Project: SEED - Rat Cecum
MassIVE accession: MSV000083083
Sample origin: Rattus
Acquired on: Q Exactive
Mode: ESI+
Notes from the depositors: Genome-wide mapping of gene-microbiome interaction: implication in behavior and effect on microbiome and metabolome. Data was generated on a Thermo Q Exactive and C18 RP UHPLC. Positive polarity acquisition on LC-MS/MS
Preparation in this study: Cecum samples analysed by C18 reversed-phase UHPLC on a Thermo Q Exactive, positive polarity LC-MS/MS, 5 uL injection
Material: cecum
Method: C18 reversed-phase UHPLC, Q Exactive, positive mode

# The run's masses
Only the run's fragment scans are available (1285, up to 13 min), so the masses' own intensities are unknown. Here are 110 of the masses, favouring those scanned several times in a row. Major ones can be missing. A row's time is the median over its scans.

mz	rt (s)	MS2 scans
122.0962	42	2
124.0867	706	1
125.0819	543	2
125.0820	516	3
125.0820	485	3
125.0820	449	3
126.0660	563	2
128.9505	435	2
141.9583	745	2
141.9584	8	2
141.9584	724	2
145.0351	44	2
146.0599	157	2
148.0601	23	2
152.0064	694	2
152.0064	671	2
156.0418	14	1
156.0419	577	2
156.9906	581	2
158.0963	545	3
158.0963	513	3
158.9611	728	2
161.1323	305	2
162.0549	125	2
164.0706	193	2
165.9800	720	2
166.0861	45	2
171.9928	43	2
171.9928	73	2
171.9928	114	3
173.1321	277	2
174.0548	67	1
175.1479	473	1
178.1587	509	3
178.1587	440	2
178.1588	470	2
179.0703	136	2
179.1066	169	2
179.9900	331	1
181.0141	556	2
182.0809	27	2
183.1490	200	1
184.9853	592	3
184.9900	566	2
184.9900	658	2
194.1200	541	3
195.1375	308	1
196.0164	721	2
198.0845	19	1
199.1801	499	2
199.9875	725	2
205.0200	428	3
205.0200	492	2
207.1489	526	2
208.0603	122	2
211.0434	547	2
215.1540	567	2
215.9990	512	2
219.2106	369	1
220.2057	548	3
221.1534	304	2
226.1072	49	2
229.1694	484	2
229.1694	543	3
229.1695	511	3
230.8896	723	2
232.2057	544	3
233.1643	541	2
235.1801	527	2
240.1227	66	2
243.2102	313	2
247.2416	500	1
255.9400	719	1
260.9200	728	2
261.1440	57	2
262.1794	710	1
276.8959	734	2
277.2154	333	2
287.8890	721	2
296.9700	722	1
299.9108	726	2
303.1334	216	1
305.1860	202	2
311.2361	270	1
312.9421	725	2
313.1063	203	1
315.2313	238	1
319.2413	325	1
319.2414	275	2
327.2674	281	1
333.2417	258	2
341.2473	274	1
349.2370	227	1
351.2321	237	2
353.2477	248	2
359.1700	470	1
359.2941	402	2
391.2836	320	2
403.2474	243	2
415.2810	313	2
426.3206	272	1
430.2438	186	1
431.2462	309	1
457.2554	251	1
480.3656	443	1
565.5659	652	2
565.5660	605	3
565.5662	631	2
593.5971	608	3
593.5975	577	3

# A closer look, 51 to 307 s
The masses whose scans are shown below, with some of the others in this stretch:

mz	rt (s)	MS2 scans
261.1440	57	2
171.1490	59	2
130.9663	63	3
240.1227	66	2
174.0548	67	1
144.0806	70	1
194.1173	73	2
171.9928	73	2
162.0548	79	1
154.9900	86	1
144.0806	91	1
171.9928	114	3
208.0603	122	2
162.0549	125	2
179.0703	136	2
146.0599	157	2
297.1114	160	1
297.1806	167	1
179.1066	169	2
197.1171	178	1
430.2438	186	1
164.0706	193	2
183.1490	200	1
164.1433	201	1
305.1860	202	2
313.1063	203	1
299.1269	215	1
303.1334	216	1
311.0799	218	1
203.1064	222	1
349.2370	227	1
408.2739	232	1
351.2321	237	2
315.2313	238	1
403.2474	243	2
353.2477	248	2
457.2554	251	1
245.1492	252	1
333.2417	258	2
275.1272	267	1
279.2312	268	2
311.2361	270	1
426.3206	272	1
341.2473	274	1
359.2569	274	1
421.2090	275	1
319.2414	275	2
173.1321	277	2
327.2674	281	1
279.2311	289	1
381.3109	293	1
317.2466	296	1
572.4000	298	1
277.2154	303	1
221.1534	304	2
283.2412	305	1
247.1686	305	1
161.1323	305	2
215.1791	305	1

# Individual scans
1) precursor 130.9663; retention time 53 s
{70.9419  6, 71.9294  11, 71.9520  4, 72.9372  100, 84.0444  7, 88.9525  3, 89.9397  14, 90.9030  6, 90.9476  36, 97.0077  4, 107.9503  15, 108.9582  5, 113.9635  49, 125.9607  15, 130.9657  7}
Likely inorganic or metal-containing ion.

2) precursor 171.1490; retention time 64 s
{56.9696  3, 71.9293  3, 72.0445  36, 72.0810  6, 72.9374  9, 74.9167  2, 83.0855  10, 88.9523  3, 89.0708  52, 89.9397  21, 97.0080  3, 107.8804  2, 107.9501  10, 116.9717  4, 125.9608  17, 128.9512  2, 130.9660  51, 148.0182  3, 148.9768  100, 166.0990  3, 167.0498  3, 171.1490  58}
Tentative composition C9H19N2O+. Much of the strong signal is not assigned to this ion.

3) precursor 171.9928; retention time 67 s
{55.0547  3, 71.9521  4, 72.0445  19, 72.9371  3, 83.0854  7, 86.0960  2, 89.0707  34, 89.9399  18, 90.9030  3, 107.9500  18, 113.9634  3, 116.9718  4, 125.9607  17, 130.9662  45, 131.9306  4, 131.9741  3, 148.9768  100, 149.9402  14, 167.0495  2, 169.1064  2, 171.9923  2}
Likely inorganic or metal-containing ion.

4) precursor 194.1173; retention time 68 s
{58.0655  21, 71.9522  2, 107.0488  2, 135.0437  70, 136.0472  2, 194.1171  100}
[M]+ of C11H16NO2; best candidate, uncertain: (4-carboxyphenyl)methyl-trimethylazanium, C[N+](C)(C)Cc1ccc(C(=O)O)cc1.
Possible structures for C11H16NO2 [M]+ (probability):
0.58 (4-carboxyphenyl)methyl-trimethylazanium, C[N+](C)(C)Cc1ccc(C(=O)O)cc1
0.06 (3-carboxyphenyl)methyl-trimethylazanium, C[N+](C)(C)Cc1cccc(C(=O)O)c1
0.36 other
Fragment ions:
m/z 58.0655 C3H8N+
m/z 135.0437 C8H7O2+ (loss of C3H9N)
m/z 194.1171 precursor

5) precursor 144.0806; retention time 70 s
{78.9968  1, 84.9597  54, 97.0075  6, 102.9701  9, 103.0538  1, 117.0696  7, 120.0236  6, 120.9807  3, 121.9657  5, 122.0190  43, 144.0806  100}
Likely inorganic or metal-containing ion. This scan alone may not settle the call.

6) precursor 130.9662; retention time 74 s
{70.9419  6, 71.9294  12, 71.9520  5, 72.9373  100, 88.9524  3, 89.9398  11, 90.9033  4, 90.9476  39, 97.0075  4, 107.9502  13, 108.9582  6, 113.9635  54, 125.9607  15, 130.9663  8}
Likely inorganic or metal-containing ion.

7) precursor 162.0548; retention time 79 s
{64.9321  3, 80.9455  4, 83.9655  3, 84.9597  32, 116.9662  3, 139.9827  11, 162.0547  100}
Composition C9H8NO2+; not identified further. This scan alone may not settle the call.

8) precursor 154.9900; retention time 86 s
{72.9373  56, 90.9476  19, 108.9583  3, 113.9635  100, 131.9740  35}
Likely inorganic or metal-containing ion.

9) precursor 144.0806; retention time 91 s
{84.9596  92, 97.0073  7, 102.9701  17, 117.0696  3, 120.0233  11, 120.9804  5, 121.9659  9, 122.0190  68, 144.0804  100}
Likely inorganic or metal-containing ion. This scan alone may not settle the call.

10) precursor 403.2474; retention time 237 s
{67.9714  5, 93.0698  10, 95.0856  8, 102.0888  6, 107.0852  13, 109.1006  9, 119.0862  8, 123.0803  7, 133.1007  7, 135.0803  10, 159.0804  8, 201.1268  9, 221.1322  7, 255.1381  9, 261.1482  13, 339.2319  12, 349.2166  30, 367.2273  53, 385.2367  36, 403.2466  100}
Composition C24H35O5+; not identified further. Class: Steroids and steroid derivatives.
Fragment ions:
m/z 93.0698 C7H9+
m/z 95.0856 C7H11+
m/z 107.0852 C8H11+
m/z 109.1006 C8H13+
m/z 119.0862 C9H11+
m/z 123.0803 C8H11O+
m/z 133.1007 C10H13+
m/z 135.0803 C9H11O+
m/z 159.0804 C11H11O+
m/z 201.1268 C14H17O+
m/z 221.1322 C17H17+
m/z 255.1381 C17H19O2+
m/z 261.1482 C16H21O3+
m/z 339.2319 C23H31O2+ (loss of CH2O2 + H2O)
m/z 349.2166 C24H29O2+ (loss of 3 H2O)
m/z 367.2273 C24H31O3+ (loss of 2 H2O)
m/z 385.2367 C24H33O4+ (loss of H2O)
m/z 403.2466 precursor

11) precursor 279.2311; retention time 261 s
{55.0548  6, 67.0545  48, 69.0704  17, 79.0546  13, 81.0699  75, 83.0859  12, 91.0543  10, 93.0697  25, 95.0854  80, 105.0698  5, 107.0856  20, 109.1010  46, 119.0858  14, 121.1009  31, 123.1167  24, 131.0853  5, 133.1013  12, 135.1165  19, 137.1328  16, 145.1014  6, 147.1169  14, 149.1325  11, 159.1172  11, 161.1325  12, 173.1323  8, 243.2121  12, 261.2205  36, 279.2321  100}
Composition C18H31O2+; not identified further. Class: Fatty Acyls.
Fragment ions:
m/z 55.0548 C4H7+
m/z 67.0545 C5H7+
m/z 69.0704 C5H9+
m/z 79.0546 C6H7+
m/z 81.0699 C6H9+
m/z 83.0859 C6H11+
m/z 91.0543 C7H7+
m/z 93.0697 C7H9+
m/z 95.0854 C7H11+
m/z 105.0698 C8H9+
m/z 107.0856 C8H11+
m/z 109.1010 C8H13+
m/z 119.0858 C9H11+
m/z 121.1009 C9H13+
m/z 123.1167 C9H15+
m/z 131.0853 C10H11+
m/z 133.1013 C10H13+
m/z 135.1165 C10H15+
m/z 137.1328 C10H17+
m/z 145.1014 C11H13+
m/z 147.1169 C11H15+
m/z 149.1325 C11H17+
m/z 161.1325 C12H17+
m/z 261.2205 C18H29O+ (loss of H2O)
m/z 279.2321 precursor

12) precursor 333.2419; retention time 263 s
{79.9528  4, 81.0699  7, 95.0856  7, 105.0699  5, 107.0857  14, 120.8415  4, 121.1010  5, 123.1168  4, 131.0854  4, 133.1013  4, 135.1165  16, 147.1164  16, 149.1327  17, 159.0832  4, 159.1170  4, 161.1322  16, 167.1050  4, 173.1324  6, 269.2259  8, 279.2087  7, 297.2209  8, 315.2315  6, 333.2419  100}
Composition C21H33O3+; not identified further. Class: Steroids and steroid derivatives.
Fragment ions:
m/z 81.0699 C6H9+
m/z 95.0856 C7H11+
m/z 105.0699 C8H9+
m/z 107.0857 C8H11+
m/z 121.1010 C9H13+
m/z 123.1168 C9H15+
m/z 131.0854 C10H11+
m/z 133.1013 C10H13+
m/z 135.1165 C10H15+
m/z 147.1164 C11H15+
m/z 149.1327 C11H17+
m/z 159.1170 C12H15+
m/z 161.1322 C12H17+
m/z 173.1324 C13H17+
m/z 269.2259 C20H29+ (loss of CH2O2 + H2O)
m/z 297.2209 C21H29O+ (loss of 2 H2O)
m/z 315.2315 C21H31O2+ (loss of H2O)
m/z 333.2419 precursor

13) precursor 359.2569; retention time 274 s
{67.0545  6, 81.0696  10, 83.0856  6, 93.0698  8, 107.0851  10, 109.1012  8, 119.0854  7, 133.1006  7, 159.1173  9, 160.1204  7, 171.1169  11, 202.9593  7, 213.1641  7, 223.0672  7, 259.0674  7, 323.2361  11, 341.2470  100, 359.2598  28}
Composition C23H35O3+; not identified further. Class: Steroids and steroid derivatives.
Fragment ions:
m/z 67.0545 C5H7+
m/z 81.0696 C6H9+
m/z 83.0856 C6H11+
m/z 93.0698 C7H9+
m/z 107.0851 C8H11+
m/z 109.1012 C8H13+
m/z 119.0854 C9H11+
m/z 133.1006 C10H13+
m/z 159.1173 C12H15+
m/z 171.1169 C13H15+
m/z 213.1641 C16H21+
m/z 323.2361 C23H31O+ (loss of 2 H2O)
m/z 341.2470 C23H33O2+ (loss of H2O)
m/z 359.2598 precursor

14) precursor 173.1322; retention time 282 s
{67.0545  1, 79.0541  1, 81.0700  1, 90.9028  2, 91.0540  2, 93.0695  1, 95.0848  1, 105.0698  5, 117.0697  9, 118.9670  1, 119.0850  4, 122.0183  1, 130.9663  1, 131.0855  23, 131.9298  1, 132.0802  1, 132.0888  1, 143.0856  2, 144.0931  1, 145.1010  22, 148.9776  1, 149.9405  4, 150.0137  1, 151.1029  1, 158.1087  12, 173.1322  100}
Composition C13H17+; not identified further.
Possible structures (probability):
0.10 4,6,7-trimethyl-1,2,3,4-tetrahydronaphthalen-1-ol, Cc1cc2c(cc1C)C(O)CCC2C as [M+H-H2O]+
0.04 2,2,4,7-tetramethyl-1,3-dihydroinden-1-ol, Cc1ccc(C)c2c1CC(C)(C)C2O as [M+H-H2O]+
0.03 1,1,6-Trimethyl-1,2-dihydronaphthalene, Cc1ccc2c(c1)C=CCC2(C)C as [M+H]+
0.83 other
Fragment ions:
m/z 67.0545 C5H7+
m/z 79.0541 C6H7+ (loss of C7H10)
m/z 81.0700 C6H9+ (loss of C7H8)
m/z 91.0540 C7H7+ (loss of C6H10)
m/z 93.0695 C7H9+ (loss of C6H8)
m/z 105.0698 C8H9+ (loss of C5H8)
m/z 117.0697 C9H9+ (loss of C4H8)
m/z 119.0850 C9H11+ (loss of C4H6)
m/z 131.0855 C10H11+ (loss of C3H6)
m/z 143.0856 C11H11+ (loss of C2H6)
m/z 145.1010 C11H13+ (loss of C2H4)
m/z 158.1087 C12H14+•
m/z 173.1322 precursor

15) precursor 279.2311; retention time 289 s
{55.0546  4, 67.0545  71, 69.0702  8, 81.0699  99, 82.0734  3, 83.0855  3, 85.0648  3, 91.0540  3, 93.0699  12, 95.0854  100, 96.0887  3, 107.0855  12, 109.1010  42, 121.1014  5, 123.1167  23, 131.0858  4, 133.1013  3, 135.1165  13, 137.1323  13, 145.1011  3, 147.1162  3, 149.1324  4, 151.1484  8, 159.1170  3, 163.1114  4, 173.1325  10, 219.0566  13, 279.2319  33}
Composition C18H31O2+; not identified further. Class: Fatty Acyls.
Fragment ions:
m/z 67.0545 C5H7+
m/z 69.0702 C5H9+
m/z 81.0699 C6H9+
m/z 93.0699 C7H9+
m/z 95.0854 C7H11+
m/z 107.0855 C8H11+
m/z 109.1010 C8H13+
m/z 121.1014 C9H13+
m/z 123.1167 C9H15+
m/z 135.1165 C10H15+
m/z 137.1323 C10H17+
m/z 149.1324 C11H17+
m/z 151.1484 C11H19+
m/z 163.1114 C11H15O+
m/z 279.2319 precursor

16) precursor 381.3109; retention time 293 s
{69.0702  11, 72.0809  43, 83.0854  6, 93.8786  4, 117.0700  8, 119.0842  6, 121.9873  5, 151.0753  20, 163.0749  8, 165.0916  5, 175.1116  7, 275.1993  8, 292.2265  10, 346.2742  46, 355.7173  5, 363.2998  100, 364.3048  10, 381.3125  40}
C22H41N2O3+; most likely C22H40N2O3 as [M+H]+. No structure assigned.
Fragment ions:
m/z 69.0702 C5H9+
m/z 72.0809 C4H10N+
m/z 83.0854 C6H11+
m/z 117.0700 C9H9+
m/z 151.0753 C9H11O2+
m/z 163.0749 C10H11O2+
m/z 165.0916 C10H13O2+
m/z 175.1116 C12H15O+
m/z 292.2265 C18H30NO2+ (loss of C4H11NO)
m/z 346.2742 C22H36NO2+ (loss of H2O + NH3)
m/z 363.2998 C22H39N2O2+ (loss of H2O)
m/z 381.3125 precursor

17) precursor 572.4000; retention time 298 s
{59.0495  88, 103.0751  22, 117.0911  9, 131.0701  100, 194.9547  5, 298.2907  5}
C27H58NO11+; most likely C27H54O11 as [M+NH4]+. No structure assigned.
Possible structures for C27H54O11 [M+NH4]+ (probability):
0.10 CC(O)COC(C)COC(C)COC(C)COC(C)COC(C)COC(C)COC(C)COC(C)C(=O)O (in silico)
0.08 CC(O)COC(C)COC(C)COC(C)C(=O)OC(C)COC(C)COC(C)COC(C)COC(C)CO
0.07 CC(O)COC(C)COC(C)COC(C)COC(C)COC(C)COC(C)COC(C)COCCC(=O)O
0.75 other
Fragment ions:
m/z 59.0495 C3H7O+
m/z 103.0751 C5H11O2+
m/z 117.0911 C6H13O2+
m/z 131.0701 C6H11O3+

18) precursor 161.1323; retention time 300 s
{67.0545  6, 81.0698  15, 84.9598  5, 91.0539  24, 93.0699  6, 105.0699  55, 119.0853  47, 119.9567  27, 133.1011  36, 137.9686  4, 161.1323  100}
Composition C12H17+; not identified further.
Fragment ions:
m/z 67.0545 C5H7+ (loss of C7H10)
m/z 81.0698 C6H9+ (loss of C6H8)
m/z 91.0539 C7H7+ (loss of C5H10)
m/z 93.0699 C7H9+ (loss of C5H8)
m/z 105.0699 C8H9+ (loss of C4H8)
m/z 119.0853 C9H11+ (loss of C3H6)
m/z 133.1011 C10H13+ (loss of C2H4)
m/z 161.1323 precursor

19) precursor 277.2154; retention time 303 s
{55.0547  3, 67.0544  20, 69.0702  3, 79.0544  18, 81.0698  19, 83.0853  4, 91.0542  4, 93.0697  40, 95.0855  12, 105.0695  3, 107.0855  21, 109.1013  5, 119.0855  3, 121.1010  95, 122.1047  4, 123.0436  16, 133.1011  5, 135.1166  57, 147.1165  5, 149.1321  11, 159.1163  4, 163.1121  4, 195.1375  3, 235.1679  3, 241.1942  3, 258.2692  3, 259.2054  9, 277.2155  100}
Composition C18H29O2+; not identified further. Class: Fatty Acyls.
Fragment ions:
m/z 67.0544 C5H7+
m/z 79.0544 C6H7+
m/z 81.0698 C6H9+
m/z 91.0542 C7H7+
m/z 93.0697 C7H9+
m/z 95.0855 C7H11+
m/z 107.0855 C8H11+
m/z 109.1013 C8H13+
m/z 121.1010 C9H13+
m/z 123.0436 C7H7O2+
m/z 133.1011 C10H13+
m/z 135.1166 C10H15+
m/z 147.1165 C11H15+
m/z 149.1321 C11H17+
m/z 159.1163 C12H15+
m/z 163.1121 C11H15O+
m/z 259.2054 C18H27O+ (loss of H2O)
m/z 277.2155 precursor

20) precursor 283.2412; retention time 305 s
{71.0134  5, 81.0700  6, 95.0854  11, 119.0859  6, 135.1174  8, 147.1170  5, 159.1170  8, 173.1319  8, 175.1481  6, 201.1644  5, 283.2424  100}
Composition C21H31+; not identified further.
Possible structures (probability):
0.07 C=CC1CCC2C3C(O)CC4CC(O)CCC4(C)C3CCC12C as [M+H-2H2O]+
0.04 C=C1C=C2C=CC3C(CCC4(C)C(C)CCC34)C2(C)CC1 as [M+H]+
0.89 other
Fragment ions:
m/z 81.0700 C6H9+
m/z 95.0854 C7H11+
m/z 119.0859 C9H11+
m/z 135.1174 C10H15+
m/z 147.1170 C11H15+
m/z 159.1170 C12H15+
m/z 173.1319 C13H17+
m/z 175.1481 C13H19+
m/z 201.1644 C15H21+ (loss of C6H10)
m/z 283.2424 precursor

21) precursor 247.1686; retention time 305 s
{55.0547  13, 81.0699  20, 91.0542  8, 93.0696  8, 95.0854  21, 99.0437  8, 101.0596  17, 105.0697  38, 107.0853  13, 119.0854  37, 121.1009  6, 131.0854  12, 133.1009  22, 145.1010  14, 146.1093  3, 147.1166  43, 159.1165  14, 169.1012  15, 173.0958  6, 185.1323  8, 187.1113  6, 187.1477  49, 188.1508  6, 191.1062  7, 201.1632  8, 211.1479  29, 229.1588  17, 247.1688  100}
Composition C16H23O2+; not identified further.
Fragment ions:
m/z 55.0547 C4H7+
m/z 81.0699 C6H9+
m/z 91.0542 C7H7+
m/z 93.0696 C7H9+
m/z 95.0854 C7H11+
m/z 99.0437 C5H7O2+
m/z 101.0596 C5H9O2+
m/z 105.0697 C8H9+
m/z 107.0853 C8H11+
m/z 119.0854 C9H11+
m/z 121.1009 C9H13+
m/z 131.0854 C10H11+
m/z 133.1009 C10H13+
m/z 145.1010 C11H13+
m/z 147.1166 C11H15+
m/z 159.1165 C12H15+ (loss of C4H8O2)
m/z 169.1012 C13H13+
m/z 173.0958 C12H13O+ (loss of C4H10O)
m/z 185.1323 C14H17+ (loss of C2H6O2)
m/z 187.1113 C13H15O+ (loss of C3H8O)
m/z 187.1477 C14H19+ (loss of C2H4O2)
m/z 191.1062 C12H15O2+ (loss of C4H8)
m/z 201.1632 C15H21+ (loss of CH2O2)
m/z 211.1479 C16H19+ (loss of 2 H2O)
m/z 229.1588 C16H21O+ (loss of H2O)
m/z 247.1688 precursor

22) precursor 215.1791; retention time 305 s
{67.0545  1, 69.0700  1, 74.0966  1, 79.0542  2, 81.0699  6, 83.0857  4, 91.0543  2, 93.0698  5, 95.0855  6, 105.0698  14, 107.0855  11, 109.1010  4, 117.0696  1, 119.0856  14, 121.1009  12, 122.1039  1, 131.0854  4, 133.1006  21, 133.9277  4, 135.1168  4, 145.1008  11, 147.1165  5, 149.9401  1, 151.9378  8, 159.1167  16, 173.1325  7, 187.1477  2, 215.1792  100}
Composition C16H23+; not identified further.
Fragment ions:
m/z 67.0545 C5H7+
m/z 69.0700 C5H9+
m/z 79.0542 C6H7+
m/z 81.0699 C6H9+
m/z 83.0857 C6H11+
m/z 91.0543 C7H7+
m/z 93.0698 C7H9+
m/z 95.0855 C7H11+
m/z 105.0698 C8H9+
m/z 107.0855 C8H11+
m/z 109.1010 C8H13+
m/z 117.0696 C9H9+ (loss of C7H14)
m/z 119.0856 C9H11+ (loss of C7H12)
m/z 121.1009 C9H13+ (loss of C7H10)
m/z 131.0854 C10H11+ (loss of C6H12)
m/z 133.1006 C10H13+ (loss of C6H10)
m/z 135.1168 C10H15+ (loss of C6H8)
m/z 145.1008 C11H13+ (loss of C5H10)
m/z 147.1165 C11H15+ (loss of C5H8)
m/z 159.1167 C12H15+ (loss of C4H8)
m/z 173.1325 C13H17+ (loss of C3H6)
m/z 187.1477 C14H19+ (loss of C2H4)
m/z 215.1792 precursor

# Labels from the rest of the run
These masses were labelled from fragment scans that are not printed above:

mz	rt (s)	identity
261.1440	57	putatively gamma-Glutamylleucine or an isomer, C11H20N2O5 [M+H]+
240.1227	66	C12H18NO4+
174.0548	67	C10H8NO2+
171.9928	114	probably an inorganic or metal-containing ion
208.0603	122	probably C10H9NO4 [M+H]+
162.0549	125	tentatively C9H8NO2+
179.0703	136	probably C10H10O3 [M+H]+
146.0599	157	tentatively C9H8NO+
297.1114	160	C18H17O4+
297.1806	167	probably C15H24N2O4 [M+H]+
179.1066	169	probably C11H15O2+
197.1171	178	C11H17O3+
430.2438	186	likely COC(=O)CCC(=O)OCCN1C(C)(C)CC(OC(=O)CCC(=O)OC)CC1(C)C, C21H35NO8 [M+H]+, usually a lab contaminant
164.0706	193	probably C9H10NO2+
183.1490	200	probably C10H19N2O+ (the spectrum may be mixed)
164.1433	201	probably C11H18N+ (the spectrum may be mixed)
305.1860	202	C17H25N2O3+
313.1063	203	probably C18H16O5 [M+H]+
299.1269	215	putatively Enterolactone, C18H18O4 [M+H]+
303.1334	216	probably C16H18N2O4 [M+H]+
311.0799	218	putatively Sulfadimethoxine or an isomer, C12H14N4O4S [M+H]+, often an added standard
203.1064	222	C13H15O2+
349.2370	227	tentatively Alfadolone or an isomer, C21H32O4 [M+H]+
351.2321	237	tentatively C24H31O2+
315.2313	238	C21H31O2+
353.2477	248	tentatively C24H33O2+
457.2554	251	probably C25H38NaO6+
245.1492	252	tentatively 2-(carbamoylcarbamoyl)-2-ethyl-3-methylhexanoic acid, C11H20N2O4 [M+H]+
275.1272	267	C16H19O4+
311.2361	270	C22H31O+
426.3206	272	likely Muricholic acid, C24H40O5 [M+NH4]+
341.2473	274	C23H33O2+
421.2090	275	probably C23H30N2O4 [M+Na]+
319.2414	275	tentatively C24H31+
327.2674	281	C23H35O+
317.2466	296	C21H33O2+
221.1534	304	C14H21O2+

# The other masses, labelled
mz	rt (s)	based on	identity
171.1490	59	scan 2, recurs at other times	tentatively C9H19N2O+ (the spectrum may be mixed) (perhaps background, or a peak's tail)
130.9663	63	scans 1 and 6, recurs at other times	probably an inorganic or metal-containing ion (perhaps background, or a peak's tail)
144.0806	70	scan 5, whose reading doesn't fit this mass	unknown
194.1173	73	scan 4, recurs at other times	tentatively (4-carboxyphenyl)methyl-trimethylazanium, C11H16NO2 [M]+, usually a lab contaminant (perhaps background, or a peak's tail)
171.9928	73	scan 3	probably an inorganic or metal-containing ion
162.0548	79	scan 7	probably C9H8NO2+
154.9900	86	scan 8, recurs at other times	probably an inorganic or metal-containing ion (perhaps background, or a peak's tail)
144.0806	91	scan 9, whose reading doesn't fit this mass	unknown
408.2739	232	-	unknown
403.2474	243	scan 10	C24H35O5+
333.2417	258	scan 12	C21H33O3+
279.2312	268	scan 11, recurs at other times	C18H31O2+ (perhaps background, or a peak's tail)
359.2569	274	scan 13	C23H35O3+
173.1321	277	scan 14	C13H17+
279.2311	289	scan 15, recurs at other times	C18H31O2+ (perhaps background, or a peak's tail)
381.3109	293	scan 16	probably C22H40N2O3 [M+H]+
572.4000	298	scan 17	probably C27H54O11 [M+NH4]+
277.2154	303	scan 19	C18H29O2+
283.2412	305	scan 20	C21H31+
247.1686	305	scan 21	C16H23O2+
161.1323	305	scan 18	C12H17+
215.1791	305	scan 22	C16H23+